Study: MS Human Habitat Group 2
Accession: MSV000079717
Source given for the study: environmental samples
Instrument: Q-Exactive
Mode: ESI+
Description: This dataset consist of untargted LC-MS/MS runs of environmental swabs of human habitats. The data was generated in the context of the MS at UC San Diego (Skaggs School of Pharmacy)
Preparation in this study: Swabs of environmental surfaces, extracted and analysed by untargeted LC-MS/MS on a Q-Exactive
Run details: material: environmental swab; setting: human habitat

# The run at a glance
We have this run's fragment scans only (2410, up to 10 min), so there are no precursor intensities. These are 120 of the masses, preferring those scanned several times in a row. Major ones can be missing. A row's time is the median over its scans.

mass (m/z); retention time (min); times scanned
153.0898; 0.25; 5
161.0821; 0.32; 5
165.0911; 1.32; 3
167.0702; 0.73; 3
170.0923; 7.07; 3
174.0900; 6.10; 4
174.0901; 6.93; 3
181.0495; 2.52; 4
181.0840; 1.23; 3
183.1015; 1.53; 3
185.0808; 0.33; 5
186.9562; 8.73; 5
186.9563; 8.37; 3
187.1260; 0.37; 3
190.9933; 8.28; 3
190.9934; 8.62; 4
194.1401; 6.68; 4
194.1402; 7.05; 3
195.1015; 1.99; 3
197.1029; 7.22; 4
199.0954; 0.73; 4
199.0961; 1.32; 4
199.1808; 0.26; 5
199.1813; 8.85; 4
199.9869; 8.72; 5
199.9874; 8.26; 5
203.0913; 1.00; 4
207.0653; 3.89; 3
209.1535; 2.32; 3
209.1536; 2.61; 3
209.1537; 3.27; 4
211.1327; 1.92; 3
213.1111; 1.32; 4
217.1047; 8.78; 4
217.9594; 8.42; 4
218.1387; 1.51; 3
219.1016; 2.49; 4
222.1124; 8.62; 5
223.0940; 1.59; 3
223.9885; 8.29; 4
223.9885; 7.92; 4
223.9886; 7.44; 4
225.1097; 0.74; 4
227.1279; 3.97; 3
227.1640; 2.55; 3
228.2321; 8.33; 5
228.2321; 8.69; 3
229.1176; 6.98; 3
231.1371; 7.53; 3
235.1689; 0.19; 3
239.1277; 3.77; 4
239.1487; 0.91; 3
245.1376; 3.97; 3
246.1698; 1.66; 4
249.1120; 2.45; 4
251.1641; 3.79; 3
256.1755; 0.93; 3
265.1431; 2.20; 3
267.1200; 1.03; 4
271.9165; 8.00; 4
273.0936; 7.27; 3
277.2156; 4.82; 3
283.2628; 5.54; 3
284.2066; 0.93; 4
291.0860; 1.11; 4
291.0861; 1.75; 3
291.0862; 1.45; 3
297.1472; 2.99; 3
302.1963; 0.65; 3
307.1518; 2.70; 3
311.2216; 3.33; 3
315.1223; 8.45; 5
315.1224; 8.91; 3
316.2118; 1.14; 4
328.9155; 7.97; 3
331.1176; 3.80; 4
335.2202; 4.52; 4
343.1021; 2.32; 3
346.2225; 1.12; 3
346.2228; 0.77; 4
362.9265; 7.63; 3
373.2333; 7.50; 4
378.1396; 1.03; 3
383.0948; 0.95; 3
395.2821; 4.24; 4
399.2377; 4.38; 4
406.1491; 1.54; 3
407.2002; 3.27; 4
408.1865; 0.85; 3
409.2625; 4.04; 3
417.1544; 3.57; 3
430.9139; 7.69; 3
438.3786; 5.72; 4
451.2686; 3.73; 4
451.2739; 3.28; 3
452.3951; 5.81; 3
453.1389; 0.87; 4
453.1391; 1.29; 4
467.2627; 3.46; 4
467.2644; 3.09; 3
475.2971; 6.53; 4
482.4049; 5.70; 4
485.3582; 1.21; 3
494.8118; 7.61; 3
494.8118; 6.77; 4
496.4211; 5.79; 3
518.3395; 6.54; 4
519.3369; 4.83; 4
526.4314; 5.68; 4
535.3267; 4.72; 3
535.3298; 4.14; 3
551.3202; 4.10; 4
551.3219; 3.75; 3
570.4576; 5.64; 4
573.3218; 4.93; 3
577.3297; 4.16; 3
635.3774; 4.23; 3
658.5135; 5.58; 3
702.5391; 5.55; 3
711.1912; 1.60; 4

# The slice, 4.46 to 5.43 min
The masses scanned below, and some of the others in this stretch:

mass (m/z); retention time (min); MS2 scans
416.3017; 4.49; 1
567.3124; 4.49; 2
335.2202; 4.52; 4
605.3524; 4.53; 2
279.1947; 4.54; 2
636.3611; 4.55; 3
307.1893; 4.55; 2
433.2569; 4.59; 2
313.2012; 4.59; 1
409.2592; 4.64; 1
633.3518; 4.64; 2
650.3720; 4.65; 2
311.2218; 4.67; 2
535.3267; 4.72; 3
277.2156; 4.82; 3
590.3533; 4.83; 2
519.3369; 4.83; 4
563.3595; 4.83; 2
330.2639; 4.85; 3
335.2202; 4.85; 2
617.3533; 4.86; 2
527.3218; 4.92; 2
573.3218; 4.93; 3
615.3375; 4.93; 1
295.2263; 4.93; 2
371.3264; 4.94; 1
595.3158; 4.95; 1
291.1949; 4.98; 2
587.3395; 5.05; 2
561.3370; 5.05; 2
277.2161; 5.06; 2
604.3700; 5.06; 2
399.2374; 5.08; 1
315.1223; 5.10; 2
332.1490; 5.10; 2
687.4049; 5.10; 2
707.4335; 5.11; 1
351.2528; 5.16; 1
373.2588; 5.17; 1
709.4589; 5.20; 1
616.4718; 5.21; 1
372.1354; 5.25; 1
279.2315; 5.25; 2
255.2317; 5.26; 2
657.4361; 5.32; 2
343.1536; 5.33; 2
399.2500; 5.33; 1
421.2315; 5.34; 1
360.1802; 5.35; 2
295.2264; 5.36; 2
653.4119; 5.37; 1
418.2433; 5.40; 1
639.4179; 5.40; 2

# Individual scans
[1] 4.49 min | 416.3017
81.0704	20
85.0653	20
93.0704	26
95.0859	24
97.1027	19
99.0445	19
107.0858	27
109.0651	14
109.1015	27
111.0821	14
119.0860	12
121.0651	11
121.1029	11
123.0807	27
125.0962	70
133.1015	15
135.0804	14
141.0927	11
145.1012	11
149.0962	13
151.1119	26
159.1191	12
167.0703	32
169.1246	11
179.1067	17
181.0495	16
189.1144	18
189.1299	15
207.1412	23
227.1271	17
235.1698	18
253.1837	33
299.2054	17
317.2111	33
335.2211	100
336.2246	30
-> Low-mass fragments fit 145.1012 C11H13+, 133.1015 C10H13+, 121.0651 C8H9O+, 119.0860 C9H11+, 109.1015 C8H13+, 109.0651 C7H9O+, 107.0858 C8H11+, 99.0445 C5H7O2+, 95.0859 C7H11+, 93.0704 C7H9+, 85.0653 C5H9O+, 81.0704 C6H9+. Tentative formulas, best first: C22H42NO6+ 0.19.

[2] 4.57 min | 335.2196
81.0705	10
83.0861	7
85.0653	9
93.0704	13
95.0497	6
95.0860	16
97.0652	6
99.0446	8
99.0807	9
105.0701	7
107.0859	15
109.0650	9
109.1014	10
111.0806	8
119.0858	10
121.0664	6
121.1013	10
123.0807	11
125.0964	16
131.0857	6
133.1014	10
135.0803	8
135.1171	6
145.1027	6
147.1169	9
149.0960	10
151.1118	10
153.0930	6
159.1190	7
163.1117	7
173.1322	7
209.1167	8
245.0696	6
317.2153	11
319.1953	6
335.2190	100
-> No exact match. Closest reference: FA 18:3;O2 ([M+H-H2O]+ 293.2111), shifted by +42.0106 (+C2H2O). That gives C20H31O4+. The formula is firmer than the structure.
Assigned peaks:
- m/z 81.0705 C6H9+
- m/z 83.0861 C6H11+
- m/z 85.0653 C5H9O+
- m/z 93.0704 C7H9+
- m/z 95.0497 C6H7O+
- m/z 95.0860 C7H11+
- m/z 97.0652 C6H9O+
- m/z 99.0446 C5H7O2+
- m/z 105.0701 C8H9+
- m/z 107.0859 C8H11+
- m/z 109.0650 C7H9O+
- m/z 109.1014 C8H13+
- m/z 111.0806 C7H11O+
- m/z 119.0858 C9H11+
- m/z 131.0857 C10H11+
- m/z 133.1014 C10H13+
- m/z 135.1171 C10H15+
- m/z 147.1169 C11H15+
- m/z 149.0960 C10H13O+
- m/z 151.1118 C10H15O+
- m/z 163.1117 C11H15O+
- m/z 335.2190 C20H31O4+ (precursor)

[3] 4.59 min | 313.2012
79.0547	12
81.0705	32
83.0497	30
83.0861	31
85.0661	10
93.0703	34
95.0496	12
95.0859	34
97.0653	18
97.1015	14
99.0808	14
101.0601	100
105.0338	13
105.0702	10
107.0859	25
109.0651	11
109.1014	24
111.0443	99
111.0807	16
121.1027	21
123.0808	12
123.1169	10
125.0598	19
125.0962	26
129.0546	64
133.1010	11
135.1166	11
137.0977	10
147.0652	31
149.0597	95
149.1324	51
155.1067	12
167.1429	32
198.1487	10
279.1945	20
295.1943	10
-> Composition C17H29O5+; not identified further. Confidence 0.99.
Assigned peaks:
- m/z 79.0547 C6H7+
- m/z 81.0705 C6H9+
- m/z 83.0497 C5H7O+
- m/z 83.0861 C6H11+
- m/z 93.0703 C7H9+
- m/z 95.0496 C6H7O+
- m/z 95.0859 C7H11+
- m/z 97.0653 C6H9O+
- m/z 97.1015 C7H13+
- m/z 99.0808 C6H11O+
- m/z 101.0601 C5H9O2+
- m/z 105.0338 C7H5O+
- m/z 105.0702 C8H9+
- m/z 107.0859 C8H11+
- m/z 109.0651 C7H9O+
- m/z 109.1014 C8H13+
- m/z 111.0443 C6H7O2+
- m/z 111.0807 C7H11O+
- m/z 123.1169 C9H15+
- m/z 125.0598 C7H9O2+
- m/z 129.0546 C6H9O3+
- m/z 133.1010 C10H13+
- m/z 135.1166 C10H15+
- m/z 147.0652 C6H11O4+
- m/z 149.0597 C9H9O2+
- m/z 149.1324 C11H17+
- m/z 155.1067 C9H15O2+
- m/z 167.1429 C11H19O+

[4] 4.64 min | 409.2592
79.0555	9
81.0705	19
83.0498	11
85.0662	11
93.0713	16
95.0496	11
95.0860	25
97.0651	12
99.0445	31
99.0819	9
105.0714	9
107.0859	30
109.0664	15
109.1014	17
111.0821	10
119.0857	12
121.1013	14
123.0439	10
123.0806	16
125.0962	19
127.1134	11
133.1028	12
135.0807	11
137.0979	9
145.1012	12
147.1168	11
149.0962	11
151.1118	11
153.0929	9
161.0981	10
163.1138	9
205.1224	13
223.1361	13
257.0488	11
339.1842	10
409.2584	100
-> Best formula C23H36O6 as [M+H]+; not identified further.
Assigned peaks:
- m/z 81.0705 C6H9+
- m/z 83.0498 C5H7O+
- m/z 95.0496 C6H7O+
- m/z 95.0860 C7H11+
- m/z 97.0651 C6H9O+
- m/z 99.0445 C5H7O2+
- m/z 107.0859 C8H11+
- m/z 109.1014 C8H13+
- m/z 119.0857 C9H11+
- m/z 123.0439 C7H7O2+
- m/z 145.1012 C11H13+
- m/z 147.1168 C11H15+
- m/z 149.0962 C10H13O+
- m/z 151.1118 C10H15O+
- m/z 205.1224 C13H17O2+
- m/z 409.2584 C23H37O6+ (precursor)

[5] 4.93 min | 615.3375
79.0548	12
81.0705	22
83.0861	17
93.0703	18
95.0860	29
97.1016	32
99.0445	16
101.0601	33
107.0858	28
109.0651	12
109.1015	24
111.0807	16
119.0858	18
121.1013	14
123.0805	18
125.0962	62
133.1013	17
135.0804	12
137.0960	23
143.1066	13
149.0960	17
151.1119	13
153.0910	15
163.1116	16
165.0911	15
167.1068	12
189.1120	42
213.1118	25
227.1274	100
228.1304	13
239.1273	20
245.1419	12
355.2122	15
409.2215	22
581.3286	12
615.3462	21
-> Tentative formulas, best first: C31H51O12+ 0.81. If right, neutral C31H50O12, [M+H]+. Under C31H51O12+: fragments: 409.2215 C22H33O7+, 355.2122 C19H31O6+, 239.1273 C13H19O4+, 227.1274 C12H19O4+, 213.1118 C11H17O4+, 189.1120 C9H17O4+, 167.1068 C10H15O2+, 165.0911 C10H13O2+, 163.1116 C11H15O+, 153.0910 C9H13O2+, 151.1119 C10H15O+, 149.0960 C10H13O+, 143.1066 C8H15O2+, 137.0960 C9H13O+, 133.1013 C10H13+, 119.0858 C9H11+, 111.0807 C7H11O+, 109.1015 C8H13+, 109.0651 C7H9O+, 107.0858 C8H11+, 101.0601 C5H9O2+, 99.0445 C5H7O2+, 97.1016 C7H13+, 95.0860 C7H11+, 93.0703 C7H9+, 83.0861 C6H11+, 81.0705 C6H9+, 79.0548 C6H7+.

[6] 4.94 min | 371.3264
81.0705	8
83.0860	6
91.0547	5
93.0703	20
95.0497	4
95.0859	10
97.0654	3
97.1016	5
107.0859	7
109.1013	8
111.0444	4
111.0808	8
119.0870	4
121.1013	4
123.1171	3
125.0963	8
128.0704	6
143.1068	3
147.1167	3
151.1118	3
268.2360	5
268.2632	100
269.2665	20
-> Composition C21H43N2O3+; not identified further. Confidence 1.00.
Assigned peaks:
- m/z 81.0705 C6H9+
- m/z 83.0860 C6H11+
- m/z 91.0547 C7H7+
- m/z 93.0703 C7H9+
- m/z 95.0859 C7H11+
- m/z 97.1016 C7H13+
- m/z 107.0859 C8H11+
- m/z 109.1013 C8H13+
- m/z 111.0808 C7H11O+
- m/z 128.0704 C6H10NO2+
- m/z 268.2632 C17H34NO+

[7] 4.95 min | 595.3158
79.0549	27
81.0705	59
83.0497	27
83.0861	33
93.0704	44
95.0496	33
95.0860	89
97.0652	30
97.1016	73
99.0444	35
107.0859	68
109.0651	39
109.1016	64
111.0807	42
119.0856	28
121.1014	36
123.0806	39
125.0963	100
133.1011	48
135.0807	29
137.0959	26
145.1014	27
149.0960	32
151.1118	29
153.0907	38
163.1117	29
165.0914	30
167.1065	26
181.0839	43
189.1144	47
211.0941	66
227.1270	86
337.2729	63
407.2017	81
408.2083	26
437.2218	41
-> Low-mass fragments fit 145.1014 C11H13+, 133.1011 C10H13+, 119.0856 C9H11+, 111.0807 C7H11O+, 109.1016 C8H13+, 109.0651 C7H9O+, 107.0859 C8H11+, 99.0444 C5H7O2+, 97.1016 C7H13+, 97.0652 C6H9O+, 95.0860 C7H11+, 95.0496 C6H7O+, 93.0704 C7H9+, 83.0861 C6H11+, 83.0497 C5H7O+, 81.0705 C6H9+, 79.0549 C6H7+.

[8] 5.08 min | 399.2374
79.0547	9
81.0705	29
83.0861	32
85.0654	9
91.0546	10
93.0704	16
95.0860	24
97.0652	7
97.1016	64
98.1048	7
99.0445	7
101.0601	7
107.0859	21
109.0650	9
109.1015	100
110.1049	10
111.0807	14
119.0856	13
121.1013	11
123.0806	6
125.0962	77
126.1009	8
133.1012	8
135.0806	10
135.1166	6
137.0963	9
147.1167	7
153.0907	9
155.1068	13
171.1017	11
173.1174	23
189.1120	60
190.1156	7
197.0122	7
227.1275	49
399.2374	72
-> Composition C21H35O7+; not identified further. May be an in-source fragment. Confidence 0.94.
Assigned peaks:
- m/z 79.0547 C6H7+
- m/z 81.0705 C6H9+
- m/z 83.0861 C6H11+
- m/z 85.0654 C5H9O+
- m/z 91.0546 C7H7+
- m/z 93.0704 C7H9+
- m/z 95.0860 C7H11+
- m/z 97.0652 C6H9O+
- m/z 97.1016 C7H13+
- m/z 99.0445 C5H7O2+
- m/z 101.0601 C5H9O2+
- m/z 107.0859 C8H11+
- m/z 109.0650 C7H9O+
- m/z 109.1015 C8H13+
- m/z 111.0807 C7H11O+
- m/z 119.0856 C9H11+
- m/z 133.1012 C10H13+
- m/z 135.1166 C10H15+
- m/z 137.0963 C9H13O+
- m/z 147.1167 C11H15+
- m/z 153.0907 C9H13O2+
- m/z 155.1068 C9H15O2+
- m/z 171.1017 C9H15O3+
- m/z 173.1174 C9H17O3+
- m/z 189.1120 C9H17O4+
- m/z 227.1275 C12H19O4+
- m/z 399.2374 C21H35O7+ (precursor)

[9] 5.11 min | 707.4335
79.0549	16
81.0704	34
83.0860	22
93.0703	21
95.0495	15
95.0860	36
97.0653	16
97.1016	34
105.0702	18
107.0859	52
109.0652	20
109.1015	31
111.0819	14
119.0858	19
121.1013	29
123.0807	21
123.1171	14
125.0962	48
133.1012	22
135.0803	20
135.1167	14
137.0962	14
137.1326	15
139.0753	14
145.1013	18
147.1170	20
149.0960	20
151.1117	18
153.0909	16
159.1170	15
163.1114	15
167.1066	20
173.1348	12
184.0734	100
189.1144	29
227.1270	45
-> Low-mass fragments fit 159.1170 C12H15+, 147.1170 C11H15+, 145.1013 C11H13+, 137.1326 C10H17+, 135.1167 C10H15+, 133.1012 C10H13+, 123.1171 C9H15+, 119.0858 C9H11+, 109.1015 C8H13+, 109.0652 C7H9O+, 107.0859 C8H11+, 105.0702 C8H9+, 97.1016 C7H13+, 97.0653 C6H9O+, 95.0860 C7H11+, 95.0495 C6H7O+, 93.0703 C7H9+, 83.0860 C6H11+, 81.0704 C6H9+, 79.0549 C6H7+.

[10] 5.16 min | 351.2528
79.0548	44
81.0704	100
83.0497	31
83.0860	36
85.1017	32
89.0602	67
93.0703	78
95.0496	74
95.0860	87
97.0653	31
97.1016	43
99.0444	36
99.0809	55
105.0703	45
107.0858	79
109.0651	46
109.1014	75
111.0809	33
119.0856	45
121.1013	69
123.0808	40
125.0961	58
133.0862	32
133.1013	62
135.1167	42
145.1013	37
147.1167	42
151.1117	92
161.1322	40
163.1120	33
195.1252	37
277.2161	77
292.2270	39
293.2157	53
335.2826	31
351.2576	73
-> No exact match. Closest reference: FA 18:3;O ([M+H]+ 295.2268), shifted by +56.0262 (+C3H4O). Likely C21H34O4, observed as [M+H]+. The formula is firmer than the structure.
Assigned peaks:
- m/z 79.0548 C6H7+
- m/z 81.0704 C6H9+
- m/z 83.0497 C5H7O+
- m/z 83.0860 C6H11+
- m/z 85.1017 C6H13+
- m/z 93.0703 C7H9+
- m/z 95.0496 C6H7O+
- m/z 95.0860 C7H11+
- m/z 97.0653 C6H9O+
- m/z 97.1016 C7H13+
- m/z 99.0809 C6H11O+
- m/z 105.0703 C8H9+
- m/z 107.0858 C8H11+
- m/z 109.0651 C7H9O+
- m/z 109.1014 C8H13+
- m/z 111.0809 C7H11O+
- m/z 119.0856 C9H11+
- m/z 133.1013 C10H13+
- m/z 135.1167 C10H15+
- m/z 147.1167 C11H15+
- m/z 151.1117 C10H15O+
- m/z 161.1322 C12H17+
- m/z 163.1120 C11H15O+
- m/z 277.2161 C18H29O2+
- m/z 351.2576 C21H35O4+ (precursor)

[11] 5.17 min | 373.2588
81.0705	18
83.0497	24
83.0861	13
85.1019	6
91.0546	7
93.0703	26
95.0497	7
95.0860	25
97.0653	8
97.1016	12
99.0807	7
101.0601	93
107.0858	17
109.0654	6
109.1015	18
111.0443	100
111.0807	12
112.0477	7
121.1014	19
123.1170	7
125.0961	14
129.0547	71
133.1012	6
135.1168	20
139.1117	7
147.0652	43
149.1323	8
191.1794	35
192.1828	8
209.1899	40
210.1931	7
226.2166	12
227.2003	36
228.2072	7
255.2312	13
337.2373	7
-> C20H37O6+; most likely C20H36O6 as [M+H]+. No structure assigned. Confidence 0.97.
Assigned peaks:
- m/z 81.0705 C6H9+
- m/z 83.0497 C5H7O+
- m/z 83.0861 C6H11+
- m/z 85.1019 C6H13+
- m/z 91.0546 C7H7+
- m/z 93.0703 C7H9+
- m/z 95.0497 C6H7O+
- m/z 95.0860 C7H11+
- m/z 97.0653 C6H9O+
- m/z 97.1016 C7H13+
- m/z 99.0807 C6H11O+
- m/z 101.0601 C5H9O2+
- m/z 107.0858 C8H11+
- m/z 109.0654 C7H9O+
- m/z 109.1015 C8H13+
- m/z 111.0443 C6H7O2+
- m/z 111.0807 C7H11O+
- m/z 123.1170 C9H15+
- m/z 129.0547 C6H9O3+
- m/z 133.1012 C10H13+
- m/z 135.1168 C10H15+
- m/z 139.1117 C9H15O+
- m/z 147.0652 C6H11O4+
- m/z 149.1323 C11H17+
- m/z 191.1794 C14H23+
- m/z 209.1899 C14H25O+
- m/z 227.2003 C14H27O2+
- m/z 255.2312 C16H31O2+
- m/z 337.2373 C20H33O4+

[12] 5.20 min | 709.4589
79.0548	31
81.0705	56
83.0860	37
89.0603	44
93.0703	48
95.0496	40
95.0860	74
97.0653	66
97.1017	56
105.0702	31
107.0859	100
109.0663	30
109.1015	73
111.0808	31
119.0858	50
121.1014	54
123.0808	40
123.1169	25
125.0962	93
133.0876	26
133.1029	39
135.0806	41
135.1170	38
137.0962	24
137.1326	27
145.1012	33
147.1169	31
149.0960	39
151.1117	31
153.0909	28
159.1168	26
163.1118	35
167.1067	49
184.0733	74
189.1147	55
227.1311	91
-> Low-mass fragments fit 159.1168 C12H15+, 147.1169 C11H15+, 145.1012 C11H13+, 137.1326 C10H17+, 135.1170 C10H15+, 123.1169 C9H15+, 119.0858 C9H11+, 111.0808 C7H11O+, 109.1015 C8H13+, 107.0859 C8H11+, 105.0702 C8H9+, 97.1017 C7H13+, 97.0653 C6H9O+, 95.0860 C7H11+, 95.0496 C6H7O+, 93.0703 C7H9+, 89.0603 C4H9O2+, 83.0860 C6H11+, 81.0705 C6H9+, 79.0548 C6H7+.

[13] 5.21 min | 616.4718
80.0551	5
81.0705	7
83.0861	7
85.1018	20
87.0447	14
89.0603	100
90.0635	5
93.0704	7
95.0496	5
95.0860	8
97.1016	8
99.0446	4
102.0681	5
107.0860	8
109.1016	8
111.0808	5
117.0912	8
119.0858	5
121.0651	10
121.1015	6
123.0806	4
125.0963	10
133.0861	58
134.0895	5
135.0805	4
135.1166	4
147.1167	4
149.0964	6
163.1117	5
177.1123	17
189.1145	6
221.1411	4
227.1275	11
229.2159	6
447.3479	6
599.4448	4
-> Low-mass fragments fit 149.0964 C10H13O+, 121.0651 C8H9O+, 119.0858 C9H11+, 117.0912 C6H13O2+, 109.1016 C8H13+, 107.0860 C8H11+, 97.1016 C7H13+, 95.0860 C7H11+, 93.0704 C7H9+, 89.0603 C4H9O2+, 87.0447 C4H7O2+, 85.1018 C6H13+, 83.0861 C6H11+, 81.0705 C6H9+.

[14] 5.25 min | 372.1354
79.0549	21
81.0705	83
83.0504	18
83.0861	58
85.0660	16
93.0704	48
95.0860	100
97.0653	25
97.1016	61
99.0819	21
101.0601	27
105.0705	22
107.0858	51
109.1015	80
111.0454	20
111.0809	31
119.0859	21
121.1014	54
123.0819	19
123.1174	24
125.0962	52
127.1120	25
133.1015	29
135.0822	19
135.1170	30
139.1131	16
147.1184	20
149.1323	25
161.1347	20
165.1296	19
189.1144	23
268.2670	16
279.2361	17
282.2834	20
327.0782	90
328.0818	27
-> Losses from the precursor: C2H7N to 327.0782. Low-mass fragments fit 149.1323 C11H17+, 135.1170 C10H15+, 133.1015 C10H13+, 127.1120 C8H15O+, 123.1174 C9H15+, 119.0859 C9H11+, 111.0809 C7H11O+, 109.1015 C8H13+, 107.0858 C8H11+, 105.0705 C8H9+, 101.0601 C5H9O2+, 97.1016 C7H13+, 97.0653 C6H9O+, 95.0860 C7H11+, 93.0704 C7H9+, 83.0861 C6H11+, 81.0705 C6H9+, 79.0549 C6H7+. Tentative formulas, best first: C20H23NO4P+ 0.11.

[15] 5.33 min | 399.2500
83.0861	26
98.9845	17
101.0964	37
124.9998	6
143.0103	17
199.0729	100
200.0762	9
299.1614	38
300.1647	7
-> [M+H]+ of Tri(butoxyethyl)phosphate (C18H39O7P); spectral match. CCCCOCCOP(=O)(OCCOCCCC)OCCOCCCC.
Assigned peaks:
- m/z 83.0861 C6H11+
- m/z 98.9845 H4O4P+
- m/z 101.0964 C6H13O+ from *CCOCCCC
- m/z 124.9998 C2H6O4P+
- m/z 143.0103 C2H8O5P+
- m/z 199.0729 C6H16O5P+
- m/z 299.1614 C12H28O6P+ from *OP(=O)(OCCOCCCC)OCCOCCCC

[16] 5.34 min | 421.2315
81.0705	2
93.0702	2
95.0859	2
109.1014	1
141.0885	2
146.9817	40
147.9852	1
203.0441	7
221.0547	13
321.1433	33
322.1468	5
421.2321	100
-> Elutes with scan 15, and the two masses fit one molecule, C18H39O7P, as [M+H]+ there and [M+Na]+ here. So this ion is probably C18H39NaO7P+.
Assigned peaks:
- m/z 81.0705 C6H9+
- m/z 93.0702 C7H9+
- m/z 95.0859 C7H11+
- m/z 141.0885 C6H14NaO2+
- m/z 146.9817 C2H5NaO4P+
- m/z 203.0441 C6H13NaO4P+
- m/z 221.0547 C6H15NaO5P+
- m/z 321.1433 C12H27NaO6P+
- m/z 421.2321 C18H39NaO7P+ (precursor)

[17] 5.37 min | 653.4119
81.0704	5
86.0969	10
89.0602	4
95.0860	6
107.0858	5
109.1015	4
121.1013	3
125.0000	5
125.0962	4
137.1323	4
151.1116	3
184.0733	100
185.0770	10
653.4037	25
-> Low-mass fragments fit 95.0860 C7H11+, 86.0969 C5H12N+.

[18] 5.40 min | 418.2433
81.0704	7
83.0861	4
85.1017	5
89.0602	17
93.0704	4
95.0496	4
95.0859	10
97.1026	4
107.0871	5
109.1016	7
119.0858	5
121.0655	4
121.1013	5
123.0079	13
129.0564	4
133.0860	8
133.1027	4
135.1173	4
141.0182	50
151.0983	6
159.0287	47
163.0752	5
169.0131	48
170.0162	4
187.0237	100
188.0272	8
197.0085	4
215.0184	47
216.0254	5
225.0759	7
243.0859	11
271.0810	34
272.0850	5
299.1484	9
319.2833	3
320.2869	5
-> C20H36NO8+; most likely C20H32O8 as [M+NH4]+. No structure assigned. Confidence 0.94. Likely class: Carboxylic acids and derivatives.
Assigned peaks:
- m/z 81.0704 C6H9+
- m/z 83.0861 C6H11+
- m/z 85.1017 C6H13+
- m/z 89.0602 C4H9O2+
- m/z 93.0704 C7H9+
- m/z 95.0859 C7H11+
- m/z 109.1016 C8H13+
- m/z 119.0858 C9H11+
- m/z 133.0860 C6H13O3+
- m/z 141.0182 C6H5O4+
- m/z 159.0287 C6H7O5+
- m/z 163.0752 C10H11O2+
- m/z 169.0131 C7H5O5+
- m/z 187.0237 C7H7O6+
- m/z 197.0085 C8H5O6+
- m/z 215.0184 C8H7O7+
- m/z 225.0759 C11H13O5+
- m/z 243.0859 C11H15O6+
- m/z 299.1484 C15H23O6+

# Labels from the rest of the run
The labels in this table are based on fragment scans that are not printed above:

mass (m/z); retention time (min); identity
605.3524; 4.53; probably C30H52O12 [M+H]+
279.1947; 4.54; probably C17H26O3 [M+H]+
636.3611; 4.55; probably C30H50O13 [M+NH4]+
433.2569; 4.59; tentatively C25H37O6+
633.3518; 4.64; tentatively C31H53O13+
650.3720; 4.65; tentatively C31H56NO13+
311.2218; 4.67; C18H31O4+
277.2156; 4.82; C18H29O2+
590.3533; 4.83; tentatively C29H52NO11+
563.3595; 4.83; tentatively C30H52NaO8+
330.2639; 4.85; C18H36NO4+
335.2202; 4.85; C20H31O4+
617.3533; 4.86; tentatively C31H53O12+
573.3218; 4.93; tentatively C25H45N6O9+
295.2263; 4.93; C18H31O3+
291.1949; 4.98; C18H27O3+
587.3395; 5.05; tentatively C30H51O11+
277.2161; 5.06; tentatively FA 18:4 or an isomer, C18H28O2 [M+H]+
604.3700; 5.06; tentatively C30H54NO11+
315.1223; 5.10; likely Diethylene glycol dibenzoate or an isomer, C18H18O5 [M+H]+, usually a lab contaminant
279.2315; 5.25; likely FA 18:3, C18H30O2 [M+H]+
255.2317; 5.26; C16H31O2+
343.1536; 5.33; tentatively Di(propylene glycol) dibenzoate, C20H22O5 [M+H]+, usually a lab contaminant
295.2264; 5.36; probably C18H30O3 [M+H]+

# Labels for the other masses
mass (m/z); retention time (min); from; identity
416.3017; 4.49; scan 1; unknown
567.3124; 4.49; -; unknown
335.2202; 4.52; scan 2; C20H31O4+
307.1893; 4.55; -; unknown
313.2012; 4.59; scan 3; C17H29O5+
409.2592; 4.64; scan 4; probably C23H36O6 [M+H]+
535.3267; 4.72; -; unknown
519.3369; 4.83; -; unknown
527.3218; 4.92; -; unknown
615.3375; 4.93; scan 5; unknown
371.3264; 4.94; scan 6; C21H43N2O3+
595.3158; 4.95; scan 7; unknown
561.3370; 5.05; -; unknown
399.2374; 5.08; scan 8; C21H35O7+
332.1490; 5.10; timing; probably [M+NH4]+ of the molecule that gives 315.1223 (likely Diethylene glycol dibenzoate or an isomer), usually a lab contaminant
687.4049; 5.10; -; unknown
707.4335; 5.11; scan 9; unknown
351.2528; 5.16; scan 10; probably C21H34O4 [M+H]+
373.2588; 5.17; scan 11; probably C20H36O6 [M+H]+
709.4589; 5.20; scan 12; unknown
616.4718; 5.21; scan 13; unknown
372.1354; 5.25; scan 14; unknown
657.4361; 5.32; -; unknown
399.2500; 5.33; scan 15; putatively Tri(butoxyethyl)phosphate, C18H39O7P [M+H]+, usually a lab contaminant
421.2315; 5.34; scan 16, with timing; probably [M+Na]+ of the molecule that gives 399.2500 (putatively Tri(butoxyethyl)phosphate), usually a lab contaminant
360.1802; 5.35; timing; probably [M+NH4]+ of the molecule that gives 343.1536 (tentatively Di(propylene glycol) dibenzoate), usually a lab contaminant
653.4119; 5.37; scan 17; unknown
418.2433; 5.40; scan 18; probably C20H32O8 [M+NH4]+
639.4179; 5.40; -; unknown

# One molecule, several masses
- At 5.10 min, 2 masses probably come from one molecule, likely Diethylene glycol dibenzoate or an isomer (C18H18O5), usually a lab contaminant: 315.1223 [M+H]+ and 332.1490 [M+NH4]+.
- At 5.33 min, 2 masses probably come from one molecule, tentatively Di(propylene glycol) dibenzoate (C20H22O5), usually a lab contaminant: 343.1536 [M+H]+ and 360.1802 [M+NH4]+.
- At 5.33 min, 2 masses probably come from one molecule, putatively Tri(butoxyethyl)phosphate (C18H39O7P), usually a lab contaminant: 399.2500 [M+H]+ and 421.2315 [M+Na]+.